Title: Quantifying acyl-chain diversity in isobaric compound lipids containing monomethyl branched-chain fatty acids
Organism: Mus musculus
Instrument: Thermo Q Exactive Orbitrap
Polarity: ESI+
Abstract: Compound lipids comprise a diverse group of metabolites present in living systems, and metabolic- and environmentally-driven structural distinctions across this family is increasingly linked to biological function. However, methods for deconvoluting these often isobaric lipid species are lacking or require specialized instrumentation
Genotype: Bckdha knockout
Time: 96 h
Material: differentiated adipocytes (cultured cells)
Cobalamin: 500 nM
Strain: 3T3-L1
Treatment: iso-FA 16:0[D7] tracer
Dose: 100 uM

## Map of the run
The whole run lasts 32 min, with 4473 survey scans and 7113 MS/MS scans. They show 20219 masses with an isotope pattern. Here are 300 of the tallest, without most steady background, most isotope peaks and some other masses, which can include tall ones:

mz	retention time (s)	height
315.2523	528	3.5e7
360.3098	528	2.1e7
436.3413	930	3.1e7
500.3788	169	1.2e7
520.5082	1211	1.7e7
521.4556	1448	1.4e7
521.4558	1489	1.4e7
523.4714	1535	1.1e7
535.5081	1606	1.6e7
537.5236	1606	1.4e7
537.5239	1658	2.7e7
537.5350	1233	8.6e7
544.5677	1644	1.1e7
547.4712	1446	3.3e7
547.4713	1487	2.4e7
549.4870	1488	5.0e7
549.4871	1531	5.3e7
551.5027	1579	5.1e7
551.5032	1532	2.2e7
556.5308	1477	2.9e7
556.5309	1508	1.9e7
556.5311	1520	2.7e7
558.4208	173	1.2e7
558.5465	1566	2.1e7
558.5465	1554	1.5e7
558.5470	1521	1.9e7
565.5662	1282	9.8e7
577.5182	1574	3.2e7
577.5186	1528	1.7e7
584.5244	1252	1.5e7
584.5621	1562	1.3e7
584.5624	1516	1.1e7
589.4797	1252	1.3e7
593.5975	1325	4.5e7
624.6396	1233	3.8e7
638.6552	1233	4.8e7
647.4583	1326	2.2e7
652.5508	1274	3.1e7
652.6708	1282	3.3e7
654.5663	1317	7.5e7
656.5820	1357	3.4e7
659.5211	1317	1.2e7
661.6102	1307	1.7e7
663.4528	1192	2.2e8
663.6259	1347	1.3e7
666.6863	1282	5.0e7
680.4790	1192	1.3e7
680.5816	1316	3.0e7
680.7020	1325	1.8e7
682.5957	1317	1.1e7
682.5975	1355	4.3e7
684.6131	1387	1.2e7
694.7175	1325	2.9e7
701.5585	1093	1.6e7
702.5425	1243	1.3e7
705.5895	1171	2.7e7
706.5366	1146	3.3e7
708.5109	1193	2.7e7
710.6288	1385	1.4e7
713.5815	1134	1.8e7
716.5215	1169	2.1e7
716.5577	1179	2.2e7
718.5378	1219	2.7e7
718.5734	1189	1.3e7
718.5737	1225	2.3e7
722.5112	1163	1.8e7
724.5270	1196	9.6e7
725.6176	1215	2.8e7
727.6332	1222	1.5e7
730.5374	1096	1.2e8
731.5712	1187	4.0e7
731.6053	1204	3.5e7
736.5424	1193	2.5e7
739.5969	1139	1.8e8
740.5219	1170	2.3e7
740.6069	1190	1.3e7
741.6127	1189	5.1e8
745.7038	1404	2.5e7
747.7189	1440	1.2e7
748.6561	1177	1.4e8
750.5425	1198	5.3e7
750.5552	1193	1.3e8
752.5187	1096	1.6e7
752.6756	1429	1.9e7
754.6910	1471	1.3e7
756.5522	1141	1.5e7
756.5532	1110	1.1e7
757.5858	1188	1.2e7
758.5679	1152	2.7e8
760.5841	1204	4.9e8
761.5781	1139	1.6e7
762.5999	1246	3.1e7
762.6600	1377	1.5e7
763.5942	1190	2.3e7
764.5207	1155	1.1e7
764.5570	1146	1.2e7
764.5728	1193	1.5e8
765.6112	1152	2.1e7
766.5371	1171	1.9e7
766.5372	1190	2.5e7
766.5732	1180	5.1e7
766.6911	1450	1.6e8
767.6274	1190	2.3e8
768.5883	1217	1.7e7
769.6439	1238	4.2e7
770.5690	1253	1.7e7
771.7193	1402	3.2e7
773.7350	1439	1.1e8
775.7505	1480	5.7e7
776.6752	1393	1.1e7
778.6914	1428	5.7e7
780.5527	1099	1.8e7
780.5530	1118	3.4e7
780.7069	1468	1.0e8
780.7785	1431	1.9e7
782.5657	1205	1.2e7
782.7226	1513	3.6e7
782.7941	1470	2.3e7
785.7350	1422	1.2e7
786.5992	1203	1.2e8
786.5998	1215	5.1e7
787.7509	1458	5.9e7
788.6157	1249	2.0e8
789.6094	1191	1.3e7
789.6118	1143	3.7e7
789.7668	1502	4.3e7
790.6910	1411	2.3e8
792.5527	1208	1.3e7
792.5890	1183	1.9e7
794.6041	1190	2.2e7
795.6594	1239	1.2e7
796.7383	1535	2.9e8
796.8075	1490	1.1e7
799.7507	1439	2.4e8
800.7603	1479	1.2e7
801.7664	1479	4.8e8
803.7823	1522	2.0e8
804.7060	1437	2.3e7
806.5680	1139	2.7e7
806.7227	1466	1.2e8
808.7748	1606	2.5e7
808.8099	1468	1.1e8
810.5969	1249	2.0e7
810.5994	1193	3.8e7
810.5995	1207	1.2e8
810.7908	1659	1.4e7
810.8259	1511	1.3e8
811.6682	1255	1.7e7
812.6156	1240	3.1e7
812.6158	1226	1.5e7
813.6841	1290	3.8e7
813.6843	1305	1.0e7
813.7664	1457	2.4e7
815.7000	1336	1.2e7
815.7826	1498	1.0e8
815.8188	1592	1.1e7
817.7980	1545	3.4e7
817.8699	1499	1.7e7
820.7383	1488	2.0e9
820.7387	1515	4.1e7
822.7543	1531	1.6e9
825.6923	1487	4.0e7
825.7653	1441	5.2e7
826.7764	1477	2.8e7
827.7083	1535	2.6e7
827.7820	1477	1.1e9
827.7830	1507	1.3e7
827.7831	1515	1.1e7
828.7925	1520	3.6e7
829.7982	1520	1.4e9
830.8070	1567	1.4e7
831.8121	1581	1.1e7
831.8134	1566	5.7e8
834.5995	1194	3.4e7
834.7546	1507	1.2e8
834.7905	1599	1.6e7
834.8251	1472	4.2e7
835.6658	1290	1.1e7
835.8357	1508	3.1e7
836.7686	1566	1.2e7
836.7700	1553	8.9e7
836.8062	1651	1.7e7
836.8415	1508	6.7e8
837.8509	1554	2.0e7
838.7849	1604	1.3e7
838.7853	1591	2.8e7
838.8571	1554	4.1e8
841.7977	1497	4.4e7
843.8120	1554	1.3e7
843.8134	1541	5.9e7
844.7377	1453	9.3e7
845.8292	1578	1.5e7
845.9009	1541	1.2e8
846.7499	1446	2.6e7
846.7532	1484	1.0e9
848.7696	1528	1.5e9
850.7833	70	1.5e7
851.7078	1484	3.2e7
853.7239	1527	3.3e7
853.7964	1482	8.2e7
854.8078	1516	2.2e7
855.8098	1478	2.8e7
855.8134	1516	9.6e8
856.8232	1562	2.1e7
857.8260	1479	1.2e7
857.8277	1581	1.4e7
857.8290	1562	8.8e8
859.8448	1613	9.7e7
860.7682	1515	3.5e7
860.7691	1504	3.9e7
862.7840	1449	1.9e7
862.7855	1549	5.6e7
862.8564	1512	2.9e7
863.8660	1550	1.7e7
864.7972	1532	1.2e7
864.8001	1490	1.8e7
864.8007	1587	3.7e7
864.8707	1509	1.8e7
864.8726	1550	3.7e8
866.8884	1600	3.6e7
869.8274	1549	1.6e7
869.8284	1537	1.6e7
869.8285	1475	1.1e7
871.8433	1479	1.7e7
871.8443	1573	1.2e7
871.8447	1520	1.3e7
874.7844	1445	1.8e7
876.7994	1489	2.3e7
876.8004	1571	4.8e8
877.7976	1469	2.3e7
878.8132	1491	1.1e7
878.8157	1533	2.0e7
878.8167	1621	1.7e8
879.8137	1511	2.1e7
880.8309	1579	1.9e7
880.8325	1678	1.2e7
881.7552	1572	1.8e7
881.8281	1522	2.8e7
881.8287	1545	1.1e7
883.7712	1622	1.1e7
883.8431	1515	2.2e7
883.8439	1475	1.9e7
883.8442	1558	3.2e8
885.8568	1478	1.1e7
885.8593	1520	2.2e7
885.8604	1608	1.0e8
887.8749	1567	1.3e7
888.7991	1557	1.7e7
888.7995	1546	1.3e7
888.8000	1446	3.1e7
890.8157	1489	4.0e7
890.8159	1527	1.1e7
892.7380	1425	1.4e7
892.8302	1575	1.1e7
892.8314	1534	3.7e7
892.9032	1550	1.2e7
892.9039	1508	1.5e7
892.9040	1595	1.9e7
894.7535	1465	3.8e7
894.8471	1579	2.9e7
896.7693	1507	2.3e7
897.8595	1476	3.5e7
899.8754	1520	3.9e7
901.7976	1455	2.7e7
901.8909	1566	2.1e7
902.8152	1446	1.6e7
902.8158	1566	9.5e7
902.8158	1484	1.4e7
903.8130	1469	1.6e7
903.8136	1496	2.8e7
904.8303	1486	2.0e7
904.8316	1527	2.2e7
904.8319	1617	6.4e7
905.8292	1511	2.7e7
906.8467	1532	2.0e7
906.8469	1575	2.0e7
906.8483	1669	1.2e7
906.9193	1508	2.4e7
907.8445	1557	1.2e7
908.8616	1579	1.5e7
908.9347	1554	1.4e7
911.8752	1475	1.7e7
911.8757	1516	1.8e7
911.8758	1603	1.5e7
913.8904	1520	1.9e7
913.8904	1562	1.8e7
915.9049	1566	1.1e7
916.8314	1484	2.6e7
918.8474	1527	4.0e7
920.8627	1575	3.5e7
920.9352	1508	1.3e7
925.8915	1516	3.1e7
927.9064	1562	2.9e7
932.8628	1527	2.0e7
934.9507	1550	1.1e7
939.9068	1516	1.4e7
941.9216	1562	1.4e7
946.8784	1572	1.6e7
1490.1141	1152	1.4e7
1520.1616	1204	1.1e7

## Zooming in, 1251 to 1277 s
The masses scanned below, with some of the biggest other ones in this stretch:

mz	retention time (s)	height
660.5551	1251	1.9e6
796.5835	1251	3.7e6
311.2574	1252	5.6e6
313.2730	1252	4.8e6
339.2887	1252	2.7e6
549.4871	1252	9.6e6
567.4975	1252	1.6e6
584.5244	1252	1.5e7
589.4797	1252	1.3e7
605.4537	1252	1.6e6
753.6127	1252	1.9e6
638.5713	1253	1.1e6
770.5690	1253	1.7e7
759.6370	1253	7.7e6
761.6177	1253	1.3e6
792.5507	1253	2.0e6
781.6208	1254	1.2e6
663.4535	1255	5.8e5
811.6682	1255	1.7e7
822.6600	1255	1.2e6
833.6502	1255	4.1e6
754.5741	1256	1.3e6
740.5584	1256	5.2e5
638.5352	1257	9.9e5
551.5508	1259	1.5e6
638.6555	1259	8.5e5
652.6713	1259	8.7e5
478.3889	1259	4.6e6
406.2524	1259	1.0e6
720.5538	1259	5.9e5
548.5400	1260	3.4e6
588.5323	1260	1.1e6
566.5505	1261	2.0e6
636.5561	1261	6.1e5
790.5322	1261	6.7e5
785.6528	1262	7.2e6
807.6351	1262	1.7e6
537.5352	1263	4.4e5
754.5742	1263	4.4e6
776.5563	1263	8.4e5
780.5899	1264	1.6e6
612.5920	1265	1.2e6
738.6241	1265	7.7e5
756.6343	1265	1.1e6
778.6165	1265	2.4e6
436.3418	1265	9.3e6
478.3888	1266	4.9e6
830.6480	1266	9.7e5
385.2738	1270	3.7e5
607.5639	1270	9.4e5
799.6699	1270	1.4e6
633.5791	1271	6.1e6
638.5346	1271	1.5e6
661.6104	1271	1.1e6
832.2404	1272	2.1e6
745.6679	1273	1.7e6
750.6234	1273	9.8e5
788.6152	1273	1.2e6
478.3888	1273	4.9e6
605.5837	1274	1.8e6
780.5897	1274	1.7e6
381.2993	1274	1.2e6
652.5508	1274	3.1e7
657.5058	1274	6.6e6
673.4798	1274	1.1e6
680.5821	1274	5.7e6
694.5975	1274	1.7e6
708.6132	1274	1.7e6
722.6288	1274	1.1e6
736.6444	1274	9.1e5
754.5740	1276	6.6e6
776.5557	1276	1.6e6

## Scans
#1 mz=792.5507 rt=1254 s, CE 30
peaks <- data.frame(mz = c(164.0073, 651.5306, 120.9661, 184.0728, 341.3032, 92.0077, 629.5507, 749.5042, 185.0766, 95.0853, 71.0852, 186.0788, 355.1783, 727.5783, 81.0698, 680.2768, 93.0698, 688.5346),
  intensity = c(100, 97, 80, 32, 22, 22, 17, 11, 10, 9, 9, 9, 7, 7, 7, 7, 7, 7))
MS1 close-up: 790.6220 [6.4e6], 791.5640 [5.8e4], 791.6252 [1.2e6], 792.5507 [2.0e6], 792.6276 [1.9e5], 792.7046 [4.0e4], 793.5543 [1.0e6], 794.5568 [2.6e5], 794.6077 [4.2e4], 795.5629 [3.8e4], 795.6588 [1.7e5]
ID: Assigned product ions: 341.3032 C21H41O3+, 164.0073 C2H8NNaO4P+. Ion formula C43H80NNaO8P+; adduct and structure open. (p = 0.91) Class: Glycerophospholipids.

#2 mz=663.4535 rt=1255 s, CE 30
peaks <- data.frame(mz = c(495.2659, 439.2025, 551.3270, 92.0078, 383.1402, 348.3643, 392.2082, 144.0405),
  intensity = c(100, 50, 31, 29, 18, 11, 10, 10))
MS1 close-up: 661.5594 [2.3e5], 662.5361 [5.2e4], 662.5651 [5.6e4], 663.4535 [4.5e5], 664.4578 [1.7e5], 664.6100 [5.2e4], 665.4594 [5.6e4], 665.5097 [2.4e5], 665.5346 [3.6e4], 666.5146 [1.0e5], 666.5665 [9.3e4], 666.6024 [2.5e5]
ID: Assigned product ions: 551.3270 C34H48O4P+, 495.2659 C30H40O4P+, 439.2025 C26H32O4P+, 383.1402 C22H24O4P+. [M+H]+ of C42H63O4P; probably Tris(2,4-di-tert-butylphenyl)phosphate, CC(C)(C)c1ccc(OP(=O)(Oc2ccc(C(C)(C)C)cc2C(C)(C)C)Oc2ccc(C(C)(C)C)cc2C(C)(C)C)c(C(C)(C)C)c1 or a near isomer. (p = 0.80). Class: Organic phosphoric acids and derivatives.
Ranked candidates for C42H63O4P [M+H]+: Tris(2,4-di-tert-butylphenyl)phosphate, CC(C)(C)c1ccc(OP(=O)(Oc2ccc(C(C)(C)C)cc2C(C)(C)C)Oc2ccc(C(C)(C)C)cc2C(C)(C)C)c(C(C)(C)C)c1: 42%; tris(3,5-ditert-butylphenyl) phosphate, CC(C)(C)c1cc(OP(=O)(Oc2cc(C(C)(C)C)cc(C(C)(C)C)c2)Oc2cc(C(C)(C)C)cc(C(C)(C)C)c2)cc(C(C)(C)C)c1: 3%; other: 55%

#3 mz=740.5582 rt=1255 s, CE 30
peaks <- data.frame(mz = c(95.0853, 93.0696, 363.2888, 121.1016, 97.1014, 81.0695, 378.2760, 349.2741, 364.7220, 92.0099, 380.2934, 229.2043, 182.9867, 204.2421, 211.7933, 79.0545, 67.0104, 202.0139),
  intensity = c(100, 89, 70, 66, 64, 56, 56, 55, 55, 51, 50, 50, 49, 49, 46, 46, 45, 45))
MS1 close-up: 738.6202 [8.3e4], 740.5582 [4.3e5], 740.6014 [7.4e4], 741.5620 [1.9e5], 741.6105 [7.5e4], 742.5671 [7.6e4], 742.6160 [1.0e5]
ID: Fragment formulas: 95.0853 C7H11+, 93.0696 C7H9+. Ion formula C42H79NO7P+; adduct and structure open. (p = 0.98) Class: Glycerophospholipids.

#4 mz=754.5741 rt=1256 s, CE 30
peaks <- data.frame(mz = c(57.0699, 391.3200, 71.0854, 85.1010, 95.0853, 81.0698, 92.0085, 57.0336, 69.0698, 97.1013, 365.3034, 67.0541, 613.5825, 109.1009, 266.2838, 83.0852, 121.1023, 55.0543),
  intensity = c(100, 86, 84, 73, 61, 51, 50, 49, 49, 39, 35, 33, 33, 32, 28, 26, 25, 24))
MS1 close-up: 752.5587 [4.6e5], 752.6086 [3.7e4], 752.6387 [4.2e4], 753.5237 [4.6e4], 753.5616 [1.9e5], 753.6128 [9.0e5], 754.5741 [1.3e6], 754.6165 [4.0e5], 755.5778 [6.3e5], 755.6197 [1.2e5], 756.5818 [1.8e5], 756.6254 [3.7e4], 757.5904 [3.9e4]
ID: Fragment formulas: 391.3200 C25H43O3+, 85.1010 C6H13+, 71.0854 C5H11+, 57.0699 C4H9+. C43H81NO7P+; most likely C43H80NO7P as [M+H]+. No structure assigned. (p = 0.72) Class: Glycerophospholipids.

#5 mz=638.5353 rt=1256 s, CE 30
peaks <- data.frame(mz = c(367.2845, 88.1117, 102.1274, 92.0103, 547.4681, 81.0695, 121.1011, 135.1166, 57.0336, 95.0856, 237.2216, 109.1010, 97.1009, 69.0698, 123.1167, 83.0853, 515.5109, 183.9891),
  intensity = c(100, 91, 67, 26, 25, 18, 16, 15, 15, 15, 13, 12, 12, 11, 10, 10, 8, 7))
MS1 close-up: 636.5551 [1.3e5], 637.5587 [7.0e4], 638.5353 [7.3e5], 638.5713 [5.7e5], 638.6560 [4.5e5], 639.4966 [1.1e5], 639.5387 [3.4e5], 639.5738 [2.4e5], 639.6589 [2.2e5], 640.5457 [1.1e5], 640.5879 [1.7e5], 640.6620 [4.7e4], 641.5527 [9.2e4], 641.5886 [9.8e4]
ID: Assigned product ions: 367.2845 C22H39O4+, 135.1166 C10H15+, 121.1011 C9H13+, 81.0695 C6H9+. Ion formula C38H72NO6+; adduct and structure open. (p = 0.93) Class: Glycerolipids.

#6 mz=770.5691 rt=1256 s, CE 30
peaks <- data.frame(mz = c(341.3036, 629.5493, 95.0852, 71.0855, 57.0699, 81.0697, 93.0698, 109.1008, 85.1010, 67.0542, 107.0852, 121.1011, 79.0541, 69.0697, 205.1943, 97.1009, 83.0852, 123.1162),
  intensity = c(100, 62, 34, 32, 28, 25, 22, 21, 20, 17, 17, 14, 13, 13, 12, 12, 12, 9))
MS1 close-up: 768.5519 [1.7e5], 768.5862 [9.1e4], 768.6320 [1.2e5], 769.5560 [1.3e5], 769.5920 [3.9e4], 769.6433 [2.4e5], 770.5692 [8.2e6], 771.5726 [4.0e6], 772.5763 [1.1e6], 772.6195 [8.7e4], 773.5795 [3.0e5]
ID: Fragments: 629.5493 C41H73O4+, 341.3036 C21H41O3+, 95.0852 C7H11+. phosphatidylethanolamine; PE 38:3; C43H80NO8P; [M+H]+.

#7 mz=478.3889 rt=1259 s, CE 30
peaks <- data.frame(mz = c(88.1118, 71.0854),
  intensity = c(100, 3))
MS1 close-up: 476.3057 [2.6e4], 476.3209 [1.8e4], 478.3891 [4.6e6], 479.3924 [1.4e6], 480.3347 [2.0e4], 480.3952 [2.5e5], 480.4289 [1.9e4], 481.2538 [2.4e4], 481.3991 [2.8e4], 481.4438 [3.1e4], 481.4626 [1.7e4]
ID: Best ion formula, uncertain: C29H52NO4+. (p = 0.74)

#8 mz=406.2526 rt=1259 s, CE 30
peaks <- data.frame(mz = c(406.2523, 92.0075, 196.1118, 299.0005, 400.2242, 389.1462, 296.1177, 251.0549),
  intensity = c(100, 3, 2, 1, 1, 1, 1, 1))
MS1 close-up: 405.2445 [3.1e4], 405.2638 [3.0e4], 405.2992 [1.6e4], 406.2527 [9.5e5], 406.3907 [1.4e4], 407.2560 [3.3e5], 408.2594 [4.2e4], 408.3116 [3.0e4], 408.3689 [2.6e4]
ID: Best ion formula, uncertain: C30H32N+. This scan alone may not settle the call.

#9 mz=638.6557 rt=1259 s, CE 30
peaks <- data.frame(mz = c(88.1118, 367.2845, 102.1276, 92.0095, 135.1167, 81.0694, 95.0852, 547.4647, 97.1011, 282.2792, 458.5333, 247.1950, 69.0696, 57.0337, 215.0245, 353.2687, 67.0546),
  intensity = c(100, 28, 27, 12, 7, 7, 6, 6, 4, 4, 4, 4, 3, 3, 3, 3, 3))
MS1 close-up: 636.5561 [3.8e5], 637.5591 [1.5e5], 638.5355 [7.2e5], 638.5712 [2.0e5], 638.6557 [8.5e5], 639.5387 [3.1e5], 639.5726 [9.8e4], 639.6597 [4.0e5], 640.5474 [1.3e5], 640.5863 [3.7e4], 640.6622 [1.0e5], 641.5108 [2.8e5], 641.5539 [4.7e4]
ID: Tentative formulas, best first: C40H84N3O2+ 0.38. By mass alone: 135.1167 C10H15+, 102.1276 C6H16N+, 95.0852 C7H11+, 88.1118 C5H14N+, 81.0694 C6H9+. The spectrum may be mixed.

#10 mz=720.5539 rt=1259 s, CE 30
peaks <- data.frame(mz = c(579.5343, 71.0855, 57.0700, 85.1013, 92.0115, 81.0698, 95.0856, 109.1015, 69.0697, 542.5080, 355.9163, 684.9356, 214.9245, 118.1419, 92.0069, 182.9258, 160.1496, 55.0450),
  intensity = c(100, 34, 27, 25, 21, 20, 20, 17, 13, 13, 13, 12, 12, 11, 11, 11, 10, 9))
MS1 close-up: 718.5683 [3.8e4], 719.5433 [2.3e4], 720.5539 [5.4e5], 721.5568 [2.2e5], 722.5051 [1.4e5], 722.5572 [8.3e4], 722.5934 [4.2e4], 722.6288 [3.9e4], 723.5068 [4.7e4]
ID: Peaks explained: 579.5343 C37H71O4+, 95.0856 C7H11+, 85.1013 C6H13+, 81.0698 C6H9+, 71.0855 C5H11+, 57.0700 C4H9+. Lipid: PE 34:0 (C39H78NO8P, [M+H]+).

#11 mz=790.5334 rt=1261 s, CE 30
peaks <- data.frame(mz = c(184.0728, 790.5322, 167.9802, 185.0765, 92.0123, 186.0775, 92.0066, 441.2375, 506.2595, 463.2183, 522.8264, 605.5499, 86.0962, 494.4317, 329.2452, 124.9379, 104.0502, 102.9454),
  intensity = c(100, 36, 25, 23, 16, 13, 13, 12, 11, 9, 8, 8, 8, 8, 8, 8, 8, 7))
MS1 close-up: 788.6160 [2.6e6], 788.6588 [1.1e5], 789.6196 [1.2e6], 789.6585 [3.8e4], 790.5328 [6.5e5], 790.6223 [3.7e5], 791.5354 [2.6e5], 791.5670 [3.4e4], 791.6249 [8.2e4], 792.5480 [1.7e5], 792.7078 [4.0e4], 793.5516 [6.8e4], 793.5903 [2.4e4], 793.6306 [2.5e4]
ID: By mass alone: 86.0962 C5H12N+.

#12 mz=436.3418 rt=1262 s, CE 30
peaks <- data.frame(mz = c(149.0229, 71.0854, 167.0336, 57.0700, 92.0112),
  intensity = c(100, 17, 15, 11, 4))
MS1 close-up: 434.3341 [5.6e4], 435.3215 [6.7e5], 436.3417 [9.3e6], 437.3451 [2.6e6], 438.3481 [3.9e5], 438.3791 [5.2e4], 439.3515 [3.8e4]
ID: Assigned product ions: 149.0229 C8H5O3+, 71.0854 C5H11+. C26H46NO4+; most likely C26H42O4 as [M+NH4]+. No structure assigned. (p = 0.93). Class: Benzene and substituted derivatives.
Ranked candidates for C26H42O4 [M+NH4]+: Dinonyl phthalate, CCCCCCCCCOC(=O)c1ccccc1C(=O)OCCCCCCCCC: 11%; Octyl decyl phthalate, CCCCCCCCCCOC(=O)c1ccccc1C(=O)OCCCCCCCC: 5%; 1-O-heptyl 2-O-undecyl benzene-1,2-dicarboxylate, CCCCCCCCCCCOC(=O)c1ccccc1C(=O)OCCCCCCC: 4%; bis(2-ethylheptyl) benzene-1,2-dicarboxylate, CCCCCC(CC)COC(=O)c1ccccc1C(=O)OCC(CC)CCCCC: 3%; other: 77%

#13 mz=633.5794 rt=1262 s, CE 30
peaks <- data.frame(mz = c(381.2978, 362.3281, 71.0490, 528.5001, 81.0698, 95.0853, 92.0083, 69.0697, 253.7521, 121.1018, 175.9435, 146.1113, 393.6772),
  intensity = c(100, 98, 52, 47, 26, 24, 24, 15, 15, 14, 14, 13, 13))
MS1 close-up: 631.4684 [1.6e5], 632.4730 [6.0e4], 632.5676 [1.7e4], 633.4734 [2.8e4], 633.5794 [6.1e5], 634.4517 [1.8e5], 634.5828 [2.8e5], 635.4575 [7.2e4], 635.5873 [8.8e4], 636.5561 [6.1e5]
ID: By mass alone: 95.0853 C7H11+, 81.0698 C6H9+, 71.0490 C4H7O+, 69.0697 C5H9+.

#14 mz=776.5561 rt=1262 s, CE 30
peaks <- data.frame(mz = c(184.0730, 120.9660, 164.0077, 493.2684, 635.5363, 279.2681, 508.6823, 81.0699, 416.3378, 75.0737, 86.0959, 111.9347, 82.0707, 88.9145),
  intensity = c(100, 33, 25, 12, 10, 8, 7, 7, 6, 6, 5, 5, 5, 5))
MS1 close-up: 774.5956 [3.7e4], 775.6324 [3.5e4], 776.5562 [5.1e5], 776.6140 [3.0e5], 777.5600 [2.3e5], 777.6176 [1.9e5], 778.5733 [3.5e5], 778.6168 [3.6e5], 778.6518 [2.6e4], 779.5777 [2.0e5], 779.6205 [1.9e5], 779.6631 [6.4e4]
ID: Best ion formula, uncertain: C43H80NNaO7P+. This ion alone may not settle the call. (p = 0.88)

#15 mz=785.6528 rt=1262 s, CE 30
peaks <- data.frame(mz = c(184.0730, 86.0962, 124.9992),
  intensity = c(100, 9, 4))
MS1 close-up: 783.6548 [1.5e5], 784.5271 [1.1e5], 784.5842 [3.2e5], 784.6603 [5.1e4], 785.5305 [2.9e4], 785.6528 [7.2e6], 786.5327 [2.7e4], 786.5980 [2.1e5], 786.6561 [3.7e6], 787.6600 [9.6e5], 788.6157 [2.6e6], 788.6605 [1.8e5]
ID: Fragments: 184.0730 C5H15NO4P+, 124.9992 C2H6O4P+, 86.0962 C5H12N+. [M+H]+ of SM 40:2;O2, C45H89N2O6P. (p = 0.98)

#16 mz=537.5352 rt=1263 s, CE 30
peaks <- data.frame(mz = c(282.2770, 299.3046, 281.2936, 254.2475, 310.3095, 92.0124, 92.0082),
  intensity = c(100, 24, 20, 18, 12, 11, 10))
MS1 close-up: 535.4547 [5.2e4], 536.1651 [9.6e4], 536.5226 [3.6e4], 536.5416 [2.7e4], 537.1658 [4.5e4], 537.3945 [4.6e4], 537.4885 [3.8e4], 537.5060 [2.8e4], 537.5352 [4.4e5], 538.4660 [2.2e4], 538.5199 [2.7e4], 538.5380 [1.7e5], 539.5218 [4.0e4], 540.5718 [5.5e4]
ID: Fragments: 310.3095 C20H40NO+, 299.3046 C18H39N2O+, 281.2936 C18H37N2+, 254.2475 C16H32NO+. Ion formula C34H69N2O2+; adduct and structure open.

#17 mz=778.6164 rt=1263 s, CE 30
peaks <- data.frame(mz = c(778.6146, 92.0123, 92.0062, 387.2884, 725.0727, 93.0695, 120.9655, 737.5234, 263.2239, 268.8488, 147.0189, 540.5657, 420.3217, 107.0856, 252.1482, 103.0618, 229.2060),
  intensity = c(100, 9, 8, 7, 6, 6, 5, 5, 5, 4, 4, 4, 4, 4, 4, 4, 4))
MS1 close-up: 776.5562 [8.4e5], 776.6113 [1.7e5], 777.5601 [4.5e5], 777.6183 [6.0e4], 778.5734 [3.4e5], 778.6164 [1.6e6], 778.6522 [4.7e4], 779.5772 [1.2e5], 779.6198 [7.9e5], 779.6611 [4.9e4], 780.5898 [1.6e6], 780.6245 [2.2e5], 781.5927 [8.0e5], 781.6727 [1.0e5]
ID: [M+Na]+ of HexCer 38:1;O2, C44H85NO8. This ion alone may not settle the call. (p = 0.92)

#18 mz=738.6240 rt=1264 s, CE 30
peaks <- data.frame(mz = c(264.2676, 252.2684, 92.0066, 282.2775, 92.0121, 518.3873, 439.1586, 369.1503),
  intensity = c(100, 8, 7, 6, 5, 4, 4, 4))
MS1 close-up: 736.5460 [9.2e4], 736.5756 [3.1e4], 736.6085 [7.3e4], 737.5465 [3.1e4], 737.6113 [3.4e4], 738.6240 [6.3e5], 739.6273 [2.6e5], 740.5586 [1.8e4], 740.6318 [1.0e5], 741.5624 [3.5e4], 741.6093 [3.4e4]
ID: Assigned product ions: 282.2775 C18H36NO+, 264.2676 C18H34N+, 252.2684 C17H34N+. A weak lead: HexCer 38:1;O2, C44H85NO8, [M+H-H2O]+. (p = 0.56)

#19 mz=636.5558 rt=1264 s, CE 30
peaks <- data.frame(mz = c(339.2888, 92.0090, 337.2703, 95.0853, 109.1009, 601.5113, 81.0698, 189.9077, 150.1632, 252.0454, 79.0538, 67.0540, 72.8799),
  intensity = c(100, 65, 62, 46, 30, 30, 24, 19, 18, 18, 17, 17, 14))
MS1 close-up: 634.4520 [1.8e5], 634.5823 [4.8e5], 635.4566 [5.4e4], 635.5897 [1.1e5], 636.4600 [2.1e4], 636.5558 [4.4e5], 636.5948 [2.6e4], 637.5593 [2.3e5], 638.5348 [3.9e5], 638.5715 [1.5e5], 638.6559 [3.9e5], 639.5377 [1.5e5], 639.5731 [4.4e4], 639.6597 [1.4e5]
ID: Best ion formula, uncertain: C39H74NO5+. The call may need more than this one scan. (p = 0.79)

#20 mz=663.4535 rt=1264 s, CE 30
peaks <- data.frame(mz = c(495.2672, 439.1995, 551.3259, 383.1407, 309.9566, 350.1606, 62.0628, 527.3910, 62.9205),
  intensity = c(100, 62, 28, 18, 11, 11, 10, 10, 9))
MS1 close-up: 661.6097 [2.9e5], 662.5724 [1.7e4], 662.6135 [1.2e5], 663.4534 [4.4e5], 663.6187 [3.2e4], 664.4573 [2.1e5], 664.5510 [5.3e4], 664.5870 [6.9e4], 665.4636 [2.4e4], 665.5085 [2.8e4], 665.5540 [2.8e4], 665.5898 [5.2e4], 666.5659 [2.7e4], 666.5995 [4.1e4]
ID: Ion formula C42H64O4P+; adduct and structure open. This scan alone may not settle the call.

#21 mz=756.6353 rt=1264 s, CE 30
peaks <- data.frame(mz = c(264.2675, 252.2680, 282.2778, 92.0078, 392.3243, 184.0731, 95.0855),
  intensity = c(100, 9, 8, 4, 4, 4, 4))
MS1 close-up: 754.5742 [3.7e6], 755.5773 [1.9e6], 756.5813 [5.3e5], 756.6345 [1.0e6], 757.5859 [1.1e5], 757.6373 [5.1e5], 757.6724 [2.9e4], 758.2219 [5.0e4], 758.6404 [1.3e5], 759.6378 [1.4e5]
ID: Comes out with scan 17, and the two masses fit one molecule, C44H85NO8, as [M+Na]+ there and [M+H]+ here. Assigned ions: 282.2778 C18H36NO+, 264.2675 C18H34N+, 252.2680 C17H34N+. HexCer 18:1;O2/20:0, C44H85NO8, [M+H]+; hexosylceramide by its class-specific fragments. Double-bond positions are not determined.

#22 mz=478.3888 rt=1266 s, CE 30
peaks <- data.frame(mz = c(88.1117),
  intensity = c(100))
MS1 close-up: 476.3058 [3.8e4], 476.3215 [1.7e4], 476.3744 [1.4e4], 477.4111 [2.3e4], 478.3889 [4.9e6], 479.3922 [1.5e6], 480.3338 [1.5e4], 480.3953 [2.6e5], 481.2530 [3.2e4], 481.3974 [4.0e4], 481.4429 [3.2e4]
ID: Best ion formula, uncertain: C29H52NO4+. (p = 0.81)

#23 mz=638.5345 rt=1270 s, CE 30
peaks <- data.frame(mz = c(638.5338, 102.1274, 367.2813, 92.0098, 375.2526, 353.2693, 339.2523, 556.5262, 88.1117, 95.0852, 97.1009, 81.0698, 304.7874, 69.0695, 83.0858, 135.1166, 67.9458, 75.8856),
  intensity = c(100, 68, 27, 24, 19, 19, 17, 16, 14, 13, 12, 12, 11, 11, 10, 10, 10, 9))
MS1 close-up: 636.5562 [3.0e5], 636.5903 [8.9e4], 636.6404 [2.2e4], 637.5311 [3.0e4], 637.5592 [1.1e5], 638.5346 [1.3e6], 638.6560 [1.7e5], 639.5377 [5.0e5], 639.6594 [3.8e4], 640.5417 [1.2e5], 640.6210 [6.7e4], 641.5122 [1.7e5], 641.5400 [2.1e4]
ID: Assigned ions: 339.2523 C20H35O4+, 102.1274 C6H16N+, 95.0852 C7H11+, 88.1117 C5H14N+. Best ion formula, uncertain: C38H72NO6+. (p = 0.79).
Ranked candidates for C38H71NO6 [M+H]+: CCCCCCCCCCCCCCCCCC(=O)OCC1(CC)COC2(CC(C)(CC)N(OC(C)=O)C(C)(CC)C2C)OC1: 17%; other: 83%

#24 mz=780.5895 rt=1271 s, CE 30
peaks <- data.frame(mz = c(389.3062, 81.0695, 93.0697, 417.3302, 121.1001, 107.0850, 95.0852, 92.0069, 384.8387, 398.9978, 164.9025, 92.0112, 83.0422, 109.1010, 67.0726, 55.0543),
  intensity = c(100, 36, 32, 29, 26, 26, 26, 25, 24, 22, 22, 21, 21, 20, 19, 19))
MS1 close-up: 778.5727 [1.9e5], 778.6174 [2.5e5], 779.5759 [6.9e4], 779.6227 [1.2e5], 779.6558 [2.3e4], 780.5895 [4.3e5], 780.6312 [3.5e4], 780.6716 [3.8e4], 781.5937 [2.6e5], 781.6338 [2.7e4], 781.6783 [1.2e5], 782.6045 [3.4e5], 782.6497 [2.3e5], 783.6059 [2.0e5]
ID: Fragment formulas: 93.0697 C7H9+, 81.0695 C6H9+. C45H83NO7P+; most likely C45H84NO8P as [M+H-H2O]+. No structure assigned. (p = 0.77) Class: Glycerophospholipids.

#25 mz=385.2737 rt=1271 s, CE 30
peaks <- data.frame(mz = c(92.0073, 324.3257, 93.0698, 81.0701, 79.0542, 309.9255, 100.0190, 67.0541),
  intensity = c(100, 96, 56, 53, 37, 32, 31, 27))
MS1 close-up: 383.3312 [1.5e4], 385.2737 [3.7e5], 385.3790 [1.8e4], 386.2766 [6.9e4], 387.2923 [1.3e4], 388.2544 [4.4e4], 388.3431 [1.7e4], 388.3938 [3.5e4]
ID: Best ion formula, uncertain: C25H37O3+. The call may need more than this one scan. Much of the strong signal is not assigned to this ion.

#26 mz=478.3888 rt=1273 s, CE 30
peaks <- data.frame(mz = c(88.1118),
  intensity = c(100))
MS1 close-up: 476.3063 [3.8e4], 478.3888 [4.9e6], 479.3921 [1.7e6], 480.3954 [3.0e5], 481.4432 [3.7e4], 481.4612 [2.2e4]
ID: Best ion formula, uncertain: C29H52NO4+. (p = 0.81)

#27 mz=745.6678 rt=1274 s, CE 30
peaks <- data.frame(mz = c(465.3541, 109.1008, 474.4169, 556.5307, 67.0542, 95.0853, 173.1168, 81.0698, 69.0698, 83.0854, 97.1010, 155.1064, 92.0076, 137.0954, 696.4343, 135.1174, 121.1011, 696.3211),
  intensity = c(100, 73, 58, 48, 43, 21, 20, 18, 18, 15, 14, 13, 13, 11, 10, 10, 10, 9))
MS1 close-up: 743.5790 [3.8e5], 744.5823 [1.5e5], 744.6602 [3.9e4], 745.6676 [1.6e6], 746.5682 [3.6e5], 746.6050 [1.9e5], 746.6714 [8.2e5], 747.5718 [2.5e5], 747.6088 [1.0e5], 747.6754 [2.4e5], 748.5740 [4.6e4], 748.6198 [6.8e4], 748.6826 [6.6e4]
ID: By mass alone: 173.1168 C9H17O3+, 109.1008 C8H13+, 95.0853 C7H11+, 81.0698 C6H9+, 67.0542 C5H7+.

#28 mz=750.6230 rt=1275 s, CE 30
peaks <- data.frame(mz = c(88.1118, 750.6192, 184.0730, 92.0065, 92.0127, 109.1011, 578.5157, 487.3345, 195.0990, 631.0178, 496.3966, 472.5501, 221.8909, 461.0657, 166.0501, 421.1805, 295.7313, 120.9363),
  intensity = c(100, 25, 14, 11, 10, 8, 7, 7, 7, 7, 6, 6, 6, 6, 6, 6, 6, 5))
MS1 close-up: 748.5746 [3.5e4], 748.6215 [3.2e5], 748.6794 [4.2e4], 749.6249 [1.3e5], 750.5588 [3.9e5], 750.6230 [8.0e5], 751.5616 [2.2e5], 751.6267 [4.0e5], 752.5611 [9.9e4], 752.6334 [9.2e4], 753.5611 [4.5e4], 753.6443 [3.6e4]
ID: Assigned product ions: 496.3966 C29H54NO5+, 166.0501 C8H8NO3+, 109.1011 C8H13+, 88.1118 C5H14N+. Best ion formula, uncertain: C45H84NO7+. (p = 0.61)

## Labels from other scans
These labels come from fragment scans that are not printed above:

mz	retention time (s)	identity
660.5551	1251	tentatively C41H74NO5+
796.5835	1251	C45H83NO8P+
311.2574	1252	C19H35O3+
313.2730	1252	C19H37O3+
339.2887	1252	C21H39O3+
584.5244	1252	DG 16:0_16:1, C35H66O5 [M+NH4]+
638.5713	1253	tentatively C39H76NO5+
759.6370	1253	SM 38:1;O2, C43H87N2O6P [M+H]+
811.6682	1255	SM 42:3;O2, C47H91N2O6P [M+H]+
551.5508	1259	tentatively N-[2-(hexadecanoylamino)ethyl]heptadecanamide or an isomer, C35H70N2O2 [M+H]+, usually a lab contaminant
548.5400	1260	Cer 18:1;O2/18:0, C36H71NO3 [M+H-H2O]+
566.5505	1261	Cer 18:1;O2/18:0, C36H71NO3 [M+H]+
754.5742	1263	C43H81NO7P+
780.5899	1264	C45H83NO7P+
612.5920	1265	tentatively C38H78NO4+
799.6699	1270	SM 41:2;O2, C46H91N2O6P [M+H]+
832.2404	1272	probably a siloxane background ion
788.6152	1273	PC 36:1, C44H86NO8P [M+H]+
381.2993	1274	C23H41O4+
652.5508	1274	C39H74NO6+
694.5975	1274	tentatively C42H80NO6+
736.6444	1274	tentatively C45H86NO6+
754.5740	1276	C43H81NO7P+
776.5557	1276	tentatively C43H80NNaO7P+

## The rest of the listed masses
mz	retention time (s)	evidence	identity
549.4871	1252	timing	probably [M+H-H2O]+ of the molecule that gives 584.5244 (DG 16:0_16:1)
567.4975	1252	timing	probably [M+H]+ of the molecule that gives 584.5244 (DG 16:0_16:1)
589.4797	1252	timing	probably [M+Na]+ of the molecule that gives 584.5244 (DG 16:0_16:1)
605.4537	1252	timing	probably [M+K]+ of the molecule that gives 584.5244 (DG 16:0_16:1)
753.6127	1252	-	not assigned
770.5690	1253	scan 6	PE 38:3, C43H80NO8P [M+H]+
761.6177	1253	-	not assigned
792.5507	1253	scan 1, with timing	probably [M+Na]+ of the molecule that gives 770.5690 (PE 38:3)
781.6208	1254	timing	probably [M+Na]+ of the molecule that gives 759.6370 (SM 38:1;O2)
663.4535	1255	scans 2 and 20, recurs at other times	likely Tris(2,4-di-tert-butylphenyl)phosphate or an isomer, C42H63O4P [M+H]+, usually a lab contaminant (perhaps background, or a peak's tail)
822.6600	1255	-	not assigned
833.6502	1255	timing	probably [M+Na]+ of the molecule that gives 811.6682 (SM 42:3;O2)
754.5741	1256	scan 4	probably C43H80NO7P [M+H]+
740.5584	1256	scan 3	C42H79NO7P+
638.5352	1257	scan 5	C38H72NO6+
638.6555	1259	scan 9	not assigned
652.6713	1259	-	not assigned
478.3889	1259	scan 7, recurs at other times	tentatively C29H52NO4+ (perhaps background, or a peak's tail)
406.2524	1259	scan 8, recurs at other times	tentatively C30H32N+ (perhaps background, or a peak's tail)
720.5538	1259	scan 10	PE 34:0, C39H78NO8P [M+H]+
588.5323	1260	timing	probably [M+Na]+ of the molecule that gives 566.5505 (Cer 18:1;O2/18:0)
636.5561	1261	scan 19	tentatively C39H74NO5+
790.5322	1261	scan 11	not assigned
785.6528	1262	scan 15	SM 40:2;O2, C45H89N2O6P [M+H]+
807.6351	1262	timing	probably [M+Na]+ of the molecule that gives 785.6528 (SM 40:2;O2)
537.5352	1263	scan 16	probably C34H69N2O2+
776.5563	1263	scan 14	tentatively C43H80NNaO7P+
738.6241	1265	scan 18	tentatively HexCer 38:1;O2, C44H85NO8 [M+H-H2O]+
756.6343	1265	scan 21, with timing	probably [M+H]+ of the molecule that gives 778.6165 (likely HexCer 38:1;O2)
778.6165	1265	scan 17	likely HexCer 38:1;O2, C44H85NO8 [M+Na]+
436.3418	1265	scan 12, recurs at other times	probably C26H42O4 [M+NH4]+ (perhaps background, or a peak's tail)
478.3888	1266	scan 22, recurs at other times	tentatively C29H52NO4+ (perhaps background, or a peak's tail)
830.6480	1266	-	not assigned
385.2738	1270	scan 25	tentatively C25H37O3+ (the spectrum may be mixed)
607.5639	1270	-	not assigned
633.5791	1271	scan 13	not assigned
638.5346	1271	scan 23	tentatively C38H72NO6+
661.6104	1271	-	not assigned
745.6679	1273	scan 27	not assigned
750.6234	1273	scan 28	tentatively C45H84NO7+
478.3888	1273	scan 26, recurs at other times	tentatively C29H52NO4+ (perhaps background, or a peak's tail)
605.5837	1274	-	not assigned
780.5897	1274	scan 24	probably C45H84NO8P [M+H-H2O]+
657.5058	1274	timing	probably [M+Na]+ of the molecule that gives 652.5508 (C39H70O6)
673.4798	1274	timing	probably [M+K]+ of the molecule that gives 652.5508 (C39H70O6)
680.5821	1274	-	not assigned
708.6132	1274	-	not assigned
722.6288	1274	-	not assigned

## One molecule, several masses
- At 1252 s, 5 masses probably come from one molecule, DG 16:0_16:1 (C35H66O5): 584.5244 [M+NH4]+, 567.4975 [M+H]+, 589.4797 [M+Na]+, 605.4537 [M+K]+ and 549.4871 [M+H-H2O]+.
- At 1253 s, 2 masses probably come from one molecule, PE 38:3 (C43H80NO8P): 770.5690 [M+H]+ and 792.5507 [M+Na]+.
- At 1253 s, 2 masses probably come from one molecule, SM 38:1;O2 (C43H87N2O6P): 759.6370 [M+H]+ and 781.6208 [M+Na]+.
- At 1255 s, 2 masses probably come from one molecule, SM 42:3;O2 (C47H91N2O6P): 811.6682 [M+H]+ and 833.6502 [M+Na]+.
- At 1261 s, 2 masses probably come from one molecule, Cer 18:1;O2/18:0 (C36H71NO3): 566.5505 [M+H]+ and 588.5323 [M+Na]+.
- At 1262 s, 2 masses probably come from one molecule, SM 40:2;O2 (C45H89N2O6P): 785.6528 [M+H]+ and 807.6351 [M+Na]+.
- At 1265 s, 2 masses probably come from one molecule, likely HexCer 38:1;O2 (C44H85NO8): 778.6165 [M+Na]+ and 756.6343 [M+H]+.
- At 1274 s, 3 masses probably come from one molecule, C39H70O6: 652.5508 [M+NH4]+, 657.5058 [M+Na]+ and 673.4798 [M+K]+.